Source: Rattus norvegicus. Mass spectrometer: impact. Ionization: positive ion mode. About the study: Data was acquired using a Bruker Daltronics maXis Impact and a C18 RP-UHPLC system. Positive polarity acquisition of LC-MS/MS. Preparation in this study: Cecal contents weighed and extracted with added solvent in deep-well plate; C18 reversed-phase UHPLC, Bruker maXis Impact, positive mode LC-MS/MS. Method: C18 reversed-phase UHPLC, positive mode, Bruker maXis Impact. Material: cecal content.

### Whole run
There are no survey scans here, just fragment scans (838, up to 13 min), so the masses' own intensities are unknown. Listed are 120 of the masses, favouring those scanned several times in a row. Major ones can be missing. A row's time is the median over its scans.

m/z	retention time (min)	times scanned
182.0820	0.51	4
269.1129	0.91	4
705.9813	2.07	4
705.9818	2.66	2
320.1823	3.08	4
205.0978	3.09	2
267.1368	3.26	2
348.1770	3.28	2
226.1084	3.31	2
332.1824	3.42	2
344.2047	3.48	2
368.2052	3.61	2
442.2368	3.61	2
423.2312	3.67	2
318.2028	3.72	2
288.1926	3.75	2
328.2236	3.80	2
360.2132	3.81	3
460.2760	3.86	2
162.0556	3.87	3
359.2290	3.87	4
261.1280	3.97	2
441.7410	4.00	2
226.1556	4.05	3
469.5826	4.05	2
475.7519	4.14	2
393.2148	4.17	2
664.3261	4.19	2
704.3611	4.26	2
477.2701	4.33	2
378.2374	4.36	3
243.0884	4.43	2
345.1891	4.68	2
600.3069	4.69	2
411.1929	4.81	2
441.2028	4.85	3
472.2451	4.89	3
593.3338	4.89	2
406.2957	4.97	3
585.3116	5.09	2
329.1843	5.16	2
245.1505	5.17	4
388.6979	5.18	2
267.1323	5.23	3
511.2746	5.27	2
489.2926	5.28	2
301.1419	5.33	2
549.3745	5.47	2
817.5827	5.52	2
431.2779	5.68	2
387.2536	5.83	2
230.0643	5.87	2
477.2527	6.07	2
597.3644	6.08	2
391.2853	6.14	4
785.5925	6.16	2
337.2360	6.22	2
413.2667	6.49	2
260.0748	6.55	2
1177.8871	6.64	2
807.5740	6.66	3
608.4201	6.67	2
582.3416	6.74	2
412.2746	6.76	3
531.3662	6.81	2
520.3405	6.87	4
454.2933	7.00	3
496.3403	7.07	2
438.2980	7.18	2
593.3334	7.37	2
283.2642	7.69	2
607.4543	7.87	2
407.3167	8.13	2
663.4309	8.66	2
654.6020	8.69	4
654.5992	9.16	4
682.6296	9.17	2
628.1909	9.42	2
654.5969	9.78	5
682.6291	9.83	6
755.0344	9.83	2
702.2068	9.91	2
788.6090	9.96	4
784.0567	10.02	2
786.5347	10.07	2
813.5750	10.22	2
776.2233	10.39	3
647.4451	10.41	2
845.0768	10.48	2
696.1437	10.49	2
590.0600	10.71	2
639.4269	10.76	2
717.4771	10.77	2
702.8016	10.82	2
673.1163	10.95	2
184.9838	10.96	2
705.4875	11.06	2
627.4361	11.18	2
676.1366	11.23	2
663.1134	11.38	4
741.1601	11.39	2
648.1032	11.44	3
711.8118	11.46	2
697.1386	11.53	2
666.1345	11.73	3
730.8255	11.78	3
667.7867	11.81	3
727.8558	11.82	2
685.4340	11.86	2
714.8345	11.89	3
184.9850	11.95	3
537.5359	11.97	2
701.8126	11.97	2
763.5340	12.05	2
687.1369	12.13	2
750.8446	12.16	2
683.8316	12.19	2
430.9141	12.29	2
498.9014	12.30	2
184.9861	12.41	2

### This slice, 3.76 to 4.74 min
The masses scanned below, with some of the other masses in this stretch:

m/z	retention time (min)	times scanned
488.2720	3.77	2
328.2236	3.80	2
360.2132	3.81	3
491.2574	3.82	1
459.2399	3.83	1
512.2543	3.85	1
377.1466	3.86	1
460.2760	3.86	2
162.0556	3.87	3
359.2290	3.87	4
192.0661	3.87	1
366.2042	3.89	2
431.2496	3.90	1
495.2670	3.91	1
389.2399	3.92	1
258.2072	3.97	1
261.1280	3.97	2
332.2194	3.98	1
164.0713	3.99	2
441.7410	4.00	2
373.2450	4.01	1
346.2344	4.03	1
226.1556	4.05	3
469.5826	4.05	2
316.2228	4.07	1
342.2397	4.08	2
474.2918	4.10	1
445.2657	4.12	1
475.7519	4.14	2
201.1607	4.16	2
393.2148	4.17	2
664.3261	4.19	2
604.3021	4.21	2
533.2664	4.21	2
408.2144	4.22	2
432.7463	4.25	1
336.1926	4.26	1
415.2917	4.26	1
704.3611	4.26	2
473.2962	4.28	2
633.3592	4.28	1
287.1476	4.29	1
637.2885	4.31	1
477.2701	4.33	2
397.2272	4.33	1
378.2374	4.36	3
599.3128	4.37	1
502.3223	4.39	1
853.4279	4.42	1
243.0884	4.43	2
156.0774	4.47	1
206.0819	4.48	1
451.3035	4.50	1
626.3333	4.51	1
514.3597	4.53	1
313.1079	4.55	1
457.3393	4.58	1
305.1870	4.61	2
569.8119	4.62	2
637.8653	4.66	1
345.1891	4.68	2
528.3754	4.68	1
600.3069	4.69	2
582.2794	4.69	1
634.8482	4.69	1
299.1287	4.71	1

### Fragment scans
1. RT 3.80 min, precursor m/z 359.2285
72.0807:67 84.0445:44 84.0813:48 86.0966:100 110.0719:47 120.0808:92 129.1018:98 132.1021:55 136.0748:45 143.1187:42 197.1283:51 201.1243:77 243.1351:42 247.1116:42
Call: Ion C16H31N4O5+, likely [M+H]+ of C16H30N4O5; structure open. This scan alone may not settle the call.
Peak assignments:
- m/z 72.0807 C4H10N+
- m/z 84.0445 C4H6NO+
- m/z 84.0813 C5H10N+
- m/z 86.0966 C5H12N+
- m/z 110.0719 C5H8N3+
- m/z 120.0808 C8H10N+
- m/z 129.1018 C6H13N2O+
- m/z 132.1021 C6H14NO2+
- m/z 136.0748 C6H8N4+•
- m/z 143.1187 C7H15N2O+
- m/z 197.1283 C10H17N2O2+
- m/z 201.1243 C9H17N2O3+
- m/z 243.1351 C11H19N2O4+
Ranked candidates for C16H30N4O5 [M+H]+:
- Asn-Leu-Leu, CC(C)CC(NC(=O)C(CC(C)C)NC(=O)C(N)CC(N)=O)C(=O)O: 21%
- other: 79%

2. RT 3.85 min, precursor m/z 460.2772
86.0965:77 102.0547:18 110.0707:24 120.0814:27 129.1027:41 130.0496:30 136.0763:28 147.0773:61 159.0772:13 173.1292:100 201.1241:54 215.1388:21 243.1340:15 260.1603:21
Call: Ion C20H38N5O7+, likely [M+H]+ of C20H37N5O7; structure open.
Peak assignments:
- m/z 86.0965 C5H12N+
- m/z 102.0547 C4H8NO2+
- m/z 110.0707 C5H8N3+
- m/z 120.0814 C8H10N+
- m/z 129.1027 C6H13N2O+
- m/z 130.0496 C5H8NO3+
- m/z 136.0763 C8H10NO+
- m/z 147.0773 C5H11N2O3+
- m/z 159.0772 C6H11N2O3+
- m/z 173.1292 C8H17N2O2+
- m/z 201.1241 C9H17N2O3+
- m/z 215.1388 C10H19N2O3+
- m/z 243.1340 C11H19N2O4+
- m/z 260.1603 C11H22N3O4+

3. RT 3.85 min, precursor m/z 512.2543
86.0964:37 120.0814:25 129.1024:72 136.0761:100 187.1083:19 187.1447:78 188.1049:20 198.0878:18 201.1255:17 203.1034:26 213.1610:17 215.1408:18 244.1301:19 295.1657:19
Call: By mass alone: 120.0814 C8H10N+, 86.0964 C5H12N+. Commonly read as 120.0814 (phenylalanine immonium), 86.0964 (leucine or isoleucine immonium), though other structures fit.

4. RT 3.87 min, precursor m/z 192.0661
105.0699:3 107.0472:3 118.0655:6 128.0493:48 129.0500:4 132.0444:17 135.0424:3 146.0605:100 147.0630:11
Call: Putatively (2-oxo-2,3-dihydro-1H-indol-3-yl)acetic acid (C10H9NO3, [M+H]+): OC1=Nc2ccccc2C1CC(=O)O Alternative with the same formula: 2-oxo-1,2,3,4-tetrahydroquinoline-4-carboxylic acid (O=C1CC(C(=O)O)c2ccccc2N1). Belongs to Indoles and derivatives.
Peak assignments:
- m/z 118.0655 C8H8N+
- m/z 128.0493 C9H6N+
- m/z 132.0444 C8H6NO+
- m/z 146.0605 C9H8NO+

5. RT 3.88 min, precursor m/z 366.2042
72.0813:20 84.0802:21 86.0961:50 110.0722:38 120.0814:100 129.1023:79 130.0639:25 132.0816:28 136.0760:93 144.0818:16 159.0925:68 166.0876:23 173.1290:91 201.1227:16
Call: Ion C18H28N3O5+, likely [M+H]+ of C18H27N3O5; structure open.
Peak assignments:
- m/z 72.0813 C4H10N+
- m/z 84.0802 C5H10N+
- m/z 86.0961 C5H12N+
- m/z 110.0722 C5H8N3+
- m/z 120.0814 C8H10N+
- m/z 129.1023 C6H13N2O+
- m/z 132.0816 C9H10N+
- m/z 136.0760 C8H10NO+
- m/z 144.0818 C10H10N+
- m/z 159.0925 C10H11N2+
- m/z 166.0876 C9H12NO2+
- m/z 173.1290 C8H17N2O2+
- m/z 201.1227 C9H17N2O3+

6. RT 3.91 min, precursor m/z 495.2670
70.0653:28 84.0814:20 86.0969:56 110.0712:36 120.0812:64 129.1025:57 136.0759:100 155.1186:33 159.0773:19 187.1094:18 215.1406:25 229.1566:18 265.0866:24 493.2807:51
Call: By mass alone: 155.1186 C8H15N2O+, 120.0812 C8H10N+, 110.0712 C5H8N3+, 86.0969 C5H12N+, 84.0814 C5H10N+, 70.0653 C4H8N+. Commonly read as 120.0812 (phenylalanine immonium), 110.0712 (histidine immonium), 86.0969 (leucine or isoleucine immonium), though other structures fit.

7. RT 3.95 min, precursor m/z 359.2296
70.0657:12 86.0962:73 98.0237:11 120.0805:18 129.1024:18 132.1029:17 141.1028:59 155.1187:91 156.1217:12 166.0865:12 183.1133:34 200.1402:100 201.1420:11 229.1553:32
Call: Ion C16H31N4O5+, likely [M+H]+ of C16H30N4O5; structure open. Likely class: Polypeptides.
Peak assignments:
- m/z 70.0657 C4H8N+
- m/z 86.0962 C5H12N+
- m/z 98.0237 C4H4NO2+
- m/z 120.0805 C8H10N+
- m/z 129.1024 C6H13N2O+
- m/z 132.1029 C6H14NO2+
- m/z 141.1028 C7H13N2O+
- m/z 155.1187 C8H15N2O+
- m/z 166.0865 C9H12NO2+
- m/z 183.1133 C9H15N2O2+
- m/z 200.1402 C9H18N3O2+
- m/z 229.1553 C11H21N2O3+

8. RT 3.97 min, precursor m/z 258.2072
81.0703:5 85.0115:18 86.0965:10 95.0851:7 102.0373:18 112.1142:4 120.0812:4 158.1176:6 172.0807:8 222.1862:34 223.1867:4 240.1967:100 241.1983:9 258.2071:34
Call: Ion C14H28NO3+, likely [M+H]+ of C14H27NO3; structure open.
Peak assignments:
- m/z 81.0703 C6H9+
- m/z 86.0965 C5H12N+
- m/z 95.0851 C7H11+
- m/z 158.1176 C8H16NO2+
- m/z 222.1862 C14H24NO+
- m/z 240.1967 C14H26NO2+
- m/z 258.2071 C14H28NO3+ (precursor)

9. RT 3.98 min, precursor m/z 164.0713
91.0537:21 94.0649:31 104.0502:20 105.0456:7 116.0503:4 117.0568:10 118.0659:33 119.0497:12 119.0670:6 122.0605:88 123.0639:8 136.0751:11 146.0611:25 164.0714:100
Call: Ion C9H10NO2+, likely [M+H]+ of C9H9NO2; structure open.
Peak assignments:
- m/z 91.0537 C7H7+
- m/z 94.0649 C6H8N+
- m/z 104.0502 C7H6N+
- m/z 116.0503 C8H6N+
- m/z 117.0568 C8H7N+•
- m/z 118.0659 C8H8N+
- m/z 119.0497 C8H7O+
- m/z 122.0605 C7H8NO+
- m/z 136.0751 C8H10NO+
- m/z 146.0611 C9H8NO+
- m/z 164.0714 C9H10NO2+ (precursor)
Ranked candidates for C9H9NO2 [M+H]+:
- O=C1CCc2cccc(O)c2N1: 25%
- 5-hydroxy-3,4-dihydro-2(1h)-quinolinone, O=C1CCc2c(O)cccc2N1: 11%
- O=C1CCc2cc(O)ccc2N1: 6%
- other: 58%

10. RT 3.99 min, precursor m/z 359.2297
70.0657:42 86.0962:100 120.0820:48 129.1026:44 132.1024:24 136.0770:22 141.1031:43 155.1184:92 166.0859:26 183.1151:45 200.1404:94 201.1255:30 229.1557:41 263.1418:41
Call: [M+H]+ of C16H30N4O5; a weak lead is Asn-Ile-Leu, CCC(C)C(NC(=O)C(N)CC(N)=O)C(=O)NC(CC(C)C)C(=O)O or something close to it. Likely class: Polypeptides.
Peak assignments:
- m/z 70.0657 C4H8N+
- m/z 86.0962 C5H12N+
- m/z 120.0820 C8H10N+
- m/z 129.1026 C6H13N2O+
- m/z 132.1024 C6H14NO2+
- m/z 136.0770 C8H10NO+
- m/z 141.1031 C7H13N2O+
- m/z 155.1184 C8H15N2O+
- m/z 166.0859 C9H12NO2+
- m/z 200.1404 C9H18N3O2+
- m/z 229.1557 C11H21N2O3+

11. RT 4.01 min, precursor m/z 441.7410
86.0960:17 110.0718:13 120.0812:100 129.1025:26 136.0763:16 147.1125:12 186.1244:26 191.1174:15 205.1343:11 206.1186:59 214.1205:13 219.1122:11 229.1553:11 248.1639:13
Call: By mass alone: 147.1125 C6H15N2O2+, 136.0763 C8H10NO+, 120.0812 C8H10N+, 86.0960 C5H12N+. Commonly read as 136.0763 (tyrosine immonium), 120.0812 (phenylalanine immonium), 86.0960 (leucine or isoleucine immonium), though other structures fit.

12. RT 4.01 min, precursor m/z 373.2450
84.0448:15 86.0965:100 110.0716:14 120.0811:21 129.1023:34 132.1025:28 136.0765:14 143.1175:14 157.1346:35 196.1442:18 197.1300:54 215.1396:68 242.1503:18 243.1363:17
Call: Ion C17H33N4O5+, likely [M+H]+ of C17H32N4O5; structure open.
Peak assignments:
- m/z 84.0448 C4H6NO+
- m/z 86.0965 C5H12N+
- m/z 110.0716 C5H8N3+
- m/z 120.0811 C8H10N+
- m/z 129.1023 C6H13N2O+
- m/z 132.1025 C6H14NO2+
- m/z 136.0765 C8H10NO+
- m/z 143.1175 C7H15N2O+
- m/z 157.1346 C8H17N2O+
- m/z 196.1442 C10H18N3O+
- m/z 197.1300 C10H17N2O2+
- m/z 215.1396 C10H19N2O3+
- m/z 242.1503 C11H20N3O3+
- m/z 243.1363 C14H17N3O+•

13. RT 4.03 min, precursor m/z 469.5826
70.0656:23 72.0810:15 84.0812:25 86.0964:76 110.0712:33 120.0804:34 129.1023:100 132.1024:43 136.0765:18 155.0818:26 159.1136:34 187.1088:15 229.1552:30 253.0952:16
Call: By mass alone: 136.0765 C8H10NO+, 132.1024 C6H14NO2+, 120.0804 C8H10N+, 110.0712 C5H8N3+, 86.0964 C5H12N+, 84.0812 C5H10N+, 72.0810 C4H10N+, 70.0656 C4H8N+. Commonly read as 136.0765 (tyrosine immonium), 120.0804 (phenylalanine immonium), 110.0712 (histidine immonium), though other structures fit.

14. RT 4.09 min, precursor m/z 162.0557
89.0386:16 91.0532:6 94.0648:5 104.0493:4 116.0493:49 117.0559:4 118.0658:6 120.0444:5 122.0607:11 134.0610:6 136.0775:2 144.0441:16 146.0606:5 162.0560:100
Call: Composition C9H8NO2+; not identified further. Likely class: Quinolines and derivatives.
Peak assignments:
- m/z 89.0386 C7H5+
- m/z 104.0493 C7H6N+
- m/z 116.0493 C8H6N+
- m/z 118.0658 C8H8N+
- m/z 120.0444 C7H6NO+
- m/z 134.0610 C8H8NO+
- m/z 144.0441 C9H6NO+
- m/z 162.0560 C9H8NO2+ (precursor)

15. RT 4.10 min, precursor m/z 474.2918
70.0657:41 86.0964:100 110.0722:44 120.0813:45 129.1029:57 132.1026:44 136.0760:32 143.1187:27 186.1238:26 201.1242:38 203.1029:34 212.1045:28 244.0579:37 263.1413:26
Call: By mass alone: 143.1187 C7H15N2O+, 132.1026 C6H14NO2+, 129.1029 C6H13N2O+, 120.0813 C8H10N+, 86.0964 C5H12N+, 70.0657 C4H8N+. Commonly read as 120.0813 (phenylalanine immonium), 86.0964 (leucine or isoleucine immonium), 70.0657 (proline immonium), though other structures fit.

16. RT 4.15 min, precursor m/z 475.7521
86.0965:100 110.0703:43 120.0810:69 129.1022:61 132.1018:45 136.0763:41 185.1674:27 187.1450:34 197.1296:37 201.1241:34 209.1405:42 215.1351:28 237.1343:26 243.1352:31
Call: By mass alone: 136.0763 C8H10NO+, 120.0810 C8H10N+, 86.0965 C5H12N+. Commonly read as 136.0763 (tyrosine immonium), 120.0810 (phenylalanine immonium), 86.0965 (leucine or isoleucine immonium), though other structures fit.

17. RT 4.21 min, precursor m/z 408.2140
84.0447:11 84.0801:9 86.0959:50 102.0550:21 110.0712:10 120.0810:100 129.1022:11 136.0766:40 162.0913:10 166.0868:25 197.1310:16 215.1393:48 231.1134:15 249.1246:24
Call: [M+H]+ of C20H29N3O6; a weak lead is Glu-Leu-Phe, CC(C)CC(NC(=O)C(N)CCC(=O)O)C(=O)NC(Cc1ccccc1)C(=O)O or something close to it. Likely class: Polypeptides.
Peak assignments:
- m/z 84.0447 C4H6NO+
- m/z 84.0801 C5H10N+
- m/z 86.0959 C5H12N+
- m/z 102.0550 C4H8NO2+
- m/z 110.0712 C5H8N3+
- m/z 120.0810 C8H10N+
- m/z 129.1022 C6H13N2O+
- m/z 136.0766 C8H10NO+
- m/z 162.0913 C10H12NO+
- m/z 166.0868 C9H12NO2+
- m/z 215.1393 C10H19N2O3+
- m/z 231.1134 C13H15N2O2+
- m/z 249.1246 C13H17N2O3+

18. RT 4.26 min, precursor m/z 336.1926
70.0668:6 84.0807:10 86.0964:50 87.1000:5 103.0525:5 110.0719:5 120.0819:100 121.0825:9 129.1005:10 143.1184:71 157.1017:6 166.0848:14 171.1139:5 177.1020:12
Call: [M+H]+ of C17H25N3O4; a weak lead is Gly-Leu-Phe, CC(C)CC(NC(=O)CN)C(=O)NC(Cc1ccccc1)C(=O)O or something close to it.
Peak assignments:
- m/z 84.0807 C5H10N+
- m/z 86.0964 C5H12N+
- m/z 110.0719 C5H8N3+
- m/z 120.0819 C8H10N+
- m/z 143.1184 C7H15N2O+
- m/z 157.1017 C12H13+
- m/z 171.1139 C8H15N2O2+
- m/z 177.1020 C10H13N2O+
Ranked candidates for C17H25N3O4 [M+H]+:
- Gly-Leu-Phe, CC(C)CC(NC(=O)CN)C(=O)NC(Cc1ccccc1)C(=O)O: 29%
- Gly-Phe-Leu, CC(C)CC(NC(=O)C(Cc1ccccc1)NC(=O)CN)C(=O)O: 5%
- Gly-Phe-Ile, CCC(C)C(NC(=O)C(Cc1ccccc1)NC(=O)CN)C(=O)O: 5%
- Gly-Ile-Phe, CCC(C)C(NC(=O)CN)C(=O)NC(Cc1ccccc1)C(=O)O: 5%
- other: 56%

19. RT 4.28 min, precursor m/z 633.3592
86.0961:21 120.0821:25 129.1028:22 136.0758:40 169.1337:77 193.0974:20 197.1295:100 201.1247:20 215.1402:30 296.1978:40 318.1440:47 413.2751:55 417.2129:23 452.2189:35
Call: Ion C31H49N6O8+, likely [M+H]+ of C31H48N6O8; structure open. Likely class: Polypeptides.
Peak assignments:
- m/z 86.0961 C5H12N+
- m/z 129.1028 C6H13N2O+
- m/z 136.0758 C8H10NO+
- m/z 169.1337 C9H17N2O+
- m/z 193.0974 C10H13N2O2+
- m/z 197.1295 C10H17N2O2+
- m/z 201.1247 C9H17N2O3+
- m/z 215.1402 C10H19N2O3+
- m/z 296.1978 C15H26N3O3+
- m/z 417.2129 C21H29N4O5+
Ranked candidates for C31H48N6O8 [M+H]+:
- CC(C)C(NC(=O)C(NC(=O)C(NC(=O)C1CCCN1C(=O)C(Cc1ccc(O)cc1)NC(=O)CN)C(C)C)C(C)C)C(=O)O (in silico): 20%
- other: 80%

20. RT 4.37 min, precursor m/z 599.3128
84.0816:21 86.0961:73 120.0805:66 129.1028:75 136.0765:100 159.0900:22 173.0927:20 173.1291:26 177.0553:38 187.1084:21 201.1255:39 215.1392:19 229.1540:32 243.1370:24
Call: By mass alone: 136.0765 C8H10NO+, 129.1028 C6H13N2O+, 120.0805 C8H10N+, 86.0961 C5H12N+, 84.0816 C5H10N+. Commonly read as 136.0765 (tyrosine immonium), 120.0805 (phenylalanine immonium), 86.0961 (leucine or isoleucine immonium), though other structures fit.

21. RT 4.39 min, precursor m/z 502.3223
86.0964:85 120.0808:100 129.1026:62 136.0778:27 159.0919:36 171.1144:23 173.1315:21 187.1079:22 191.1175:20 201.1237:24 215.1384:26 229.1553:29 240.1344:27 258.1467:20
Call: By mass alone: 159.0919 C10H11N2+, 120.0808 C8H10N+, 86.0964 C5H12N+. Commonly read as 159.0919 (tryptophan immonium), 120.0808 (phenylalanine immonium), 86.0964 (leucine or isoleucine immonium), though other structures fit.

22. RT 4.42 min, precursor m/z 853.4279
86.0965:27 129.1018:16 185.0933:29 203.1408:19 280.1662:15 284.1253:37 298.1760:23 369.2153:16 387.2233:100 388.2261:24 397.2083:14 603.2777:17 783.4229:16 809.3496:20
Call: By mass alone: 86.0965 C5H12N+. Commonly read as 86.0965 (leucine or isoleucine immonium), though other structures fit.

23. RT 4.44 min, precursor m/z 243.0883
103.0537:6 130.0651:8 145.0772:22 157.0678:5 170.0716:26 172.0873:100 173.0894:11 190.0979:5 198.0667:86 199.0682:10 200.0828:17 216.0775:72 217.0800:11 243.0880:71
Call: [M+H]+, C12H10N4O2, Cc1cc2nc3[nH]c(=O)[nH]c(=O)c3nc2cc1C, lumichrome [level 2]. Class: Organoheterocyclic compounds > Pteridines and derivatives.
Peak assignments:
- m/z 103.0537 C8H7+
- m/z 130.0651 C9H8N+
- m/z 145.0772 C9H9N2+
- m/z 170.0716 C10H8N3+
- m/z 172.0873 C10H10N3+
- m/z 198.0667 C11H8N3O+
- m/z 200.0828 C11H10N3O+
- m/z 216.0775 C11H10N3O2+
- m/z 243.0880 C12H11N4O2+ (precursor)

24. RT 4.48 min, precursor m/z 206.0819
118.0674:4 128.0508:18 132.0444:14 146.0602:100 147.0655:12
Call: Ion C11H12NO3+, likely [M+H]+ of C11H11NO3; structure open.
Peak assignments:
- m/z 128.0508 C9H6N+
- m/z 132.0444 C8H6NO+
- m/z 146.0602 C9H8NO+

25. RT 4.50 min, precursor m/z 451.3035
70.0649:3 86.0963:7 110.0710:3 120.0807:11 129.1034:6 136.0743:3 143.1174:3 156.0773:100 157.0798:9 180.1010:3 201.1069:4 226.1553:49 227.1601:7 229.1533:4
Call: By mass alone: 129.1034 C6H13N2O+, 120.0807 C8H10N+, 86.0963 C5H12N+.

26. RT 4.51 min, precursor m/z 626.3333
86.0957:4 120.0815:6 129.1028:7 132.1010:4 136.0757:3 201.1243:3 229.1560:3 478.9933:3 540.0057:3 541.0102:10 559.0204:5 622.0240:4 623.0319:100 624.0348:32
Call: By mass alone: 129.1028 C6H13N2O+, 120.0815 C8H10N+.

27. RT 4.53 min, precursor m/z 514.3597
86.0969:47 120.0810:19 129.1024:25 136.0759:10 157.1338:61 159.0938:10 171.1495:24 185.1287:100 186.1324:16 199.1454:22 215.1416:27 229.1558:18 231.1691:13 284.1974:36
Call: Ion C25H48N5O6+, likely [M+H]+ of C25H47N5O6; structure open.
Peak assignments:
- m/z 86.0969 C5H12N+
- m/z 120.0810 C8H10N+
- m/z 129.1024 C6H13N2O+
- m/z 136.0759 C8H10NO+
- m/z 157.1338 C8H17N2O+
- m/z 171.1495 C9H19N2O+
- m/z 185.1287 C9H17N2O2+
- m/z 199.1454 C10H19N2O2+
- m/z 215.1416 C13H17N3+•
- m/z 229.1558 C11H21N2O3+
- m/z 284.1974 C14H26N3O3+

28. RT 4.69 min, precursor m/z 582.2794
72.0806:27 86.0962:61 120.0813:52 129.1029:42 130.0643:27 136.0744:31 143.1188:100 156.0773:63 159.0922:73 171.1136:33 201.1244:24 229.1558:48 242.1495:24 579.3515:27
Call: By mass alone: 159.0922 C10H11N2+, 143.1188 C7H15N2O+, 129.1029 C6H13N2O+, 120.0813 C8H10N+, 86.0962 C5H12N+, 72.0806 C4H10N+. Commonly read as 159.0922 (tryptophan immonium), 120.0813 (phenylalanine immonium), 86.0962 (leucine or isoleucine immonium), though other structures fit.

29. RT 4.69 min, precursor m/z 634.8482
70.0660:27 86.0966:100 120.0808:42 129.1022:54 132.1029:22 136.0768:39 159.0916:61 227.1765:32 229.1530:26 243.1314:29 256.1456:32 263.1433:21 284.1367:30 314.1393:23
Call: By mass alone: 159.0916 C10H11N2+, 136.0768 C8H10NO+, 132.1029 C6H14NO2+, 120.0808 C8H10N+, 86.0966 C5H12N+, 70.0660 C4H8N+. Commonly read as 159.0916 (tryptophan immonium), 136.0768 (tyrosine immonium), 120.0808 (phenylalanine immonium), though other structures fit.

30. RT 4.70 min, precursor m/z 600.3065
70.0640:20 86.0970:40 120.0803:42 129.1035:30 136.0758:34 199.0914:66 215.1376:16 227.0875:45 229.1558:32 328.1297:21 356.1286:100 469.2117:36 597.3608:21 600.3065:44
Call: By mass alone: 129.1035 C6H13N2O+, 120.0803 C8H10N+, 86.0970 C5H12N+. Commonly read as 120.0803 (phenylalanine immonium), 86.0970 (leucine or isoleucine immonium), though other structures fit.

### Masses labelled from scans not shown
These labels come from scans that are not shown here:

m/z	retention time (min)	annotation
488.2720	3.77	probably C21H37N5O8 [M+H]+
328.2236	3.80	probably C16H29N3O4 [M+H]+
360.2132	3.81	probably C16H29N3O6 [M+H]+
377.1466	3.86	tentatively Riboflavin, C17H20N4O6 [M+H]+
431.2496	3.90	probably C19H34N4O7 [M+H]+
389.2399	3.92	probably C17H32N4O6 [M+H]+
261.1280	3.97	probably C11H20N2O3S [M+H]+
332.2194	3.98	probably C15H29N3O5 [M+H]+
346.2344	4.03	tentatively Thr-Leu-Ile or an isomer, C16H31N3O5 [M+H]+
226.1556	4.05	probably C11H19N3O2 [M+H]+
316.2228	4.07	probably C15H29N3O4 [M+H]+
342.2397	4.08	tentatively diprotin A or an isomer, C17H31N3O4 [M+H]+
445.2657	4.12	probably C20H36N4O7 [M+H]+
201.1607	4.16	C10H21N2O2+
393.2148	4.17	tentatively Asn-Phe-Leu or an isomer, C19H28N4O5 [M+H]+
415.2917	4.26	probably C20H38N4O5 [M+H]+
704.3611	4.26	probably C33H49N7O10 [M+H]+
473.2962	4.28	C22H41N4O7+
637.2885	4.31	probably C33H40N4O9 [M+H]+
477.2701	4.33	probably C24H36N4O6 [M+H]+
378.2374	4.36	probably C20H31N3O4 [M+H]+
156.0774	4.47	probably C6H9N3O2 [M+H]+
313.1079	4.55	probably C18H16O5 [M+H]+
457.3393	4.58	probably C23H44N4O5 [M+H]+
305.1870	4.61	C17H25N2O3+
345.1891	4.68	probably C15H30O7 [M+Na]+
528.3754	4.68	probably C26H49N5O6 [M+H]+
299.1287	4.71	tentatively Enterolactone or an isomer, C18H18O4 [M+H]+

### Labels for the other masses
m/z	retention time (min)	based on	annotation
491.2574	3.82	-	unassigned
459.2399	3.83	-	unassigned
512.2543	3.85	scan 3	unassigned
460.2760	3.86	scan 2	probably C20H37N5O7 [M+H]+
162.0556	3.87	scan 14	C9H8NO2+
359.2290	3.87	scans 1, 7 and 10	tentatively Asn-Ile-Leu or an isomer, C16H30N4O5 [M+H]+
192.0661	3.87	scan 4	putatively (2-oxo-2,3-dihydro-1H-indol-3-yl)acetic acid or an isomer, C10H9NO3 [M+H]+
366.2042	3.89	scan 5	probably C18H27N3O5 [M+H]+
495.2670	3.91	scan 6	unassigned
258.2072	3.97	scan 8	probably C14H27NO3 [M+H]+
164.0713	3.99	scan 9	probably C9H9NO2 [M+H]+
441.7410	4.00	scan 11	unassigned
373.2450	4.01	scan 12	probably C17H32N4O5 [M+H]+
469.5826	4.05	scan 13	unassigned
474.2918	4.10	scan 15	unassigned
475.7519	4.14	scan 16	unassigned
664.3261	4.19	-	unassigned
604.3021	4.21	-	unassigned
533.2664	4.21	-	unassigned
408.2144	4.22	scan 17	tentatively Glu-Leu-Phe or an isomer, C20H29N3O6 [M+H]+
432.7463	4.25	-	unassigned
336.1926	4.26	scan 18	tentatively Gly-Leu-Phe or an isomer, C17H25N3O4 [M+H]+
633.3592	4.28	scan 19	probably C31H48N6O8 [M+H]+
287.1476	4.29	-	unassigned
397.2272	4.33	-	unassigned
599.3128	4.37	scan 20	unassigned
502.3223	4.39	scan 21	unassigned
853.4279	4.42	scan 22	unassigned
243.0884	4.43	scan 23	putatively lumichrome, C12H10N4O2 [M+H]+
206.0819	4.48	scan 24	probably C11H11NO3 [M+H]+
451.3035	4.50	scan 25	unassigned
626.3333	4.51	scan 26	unassigned
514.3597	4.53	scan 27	probably C25H47N5O6 [M+H]+
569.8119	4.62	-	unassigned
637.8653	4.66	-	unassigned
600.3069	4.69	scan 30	unassigned
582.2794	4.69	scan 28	unassigned
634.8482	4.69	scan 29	unassigned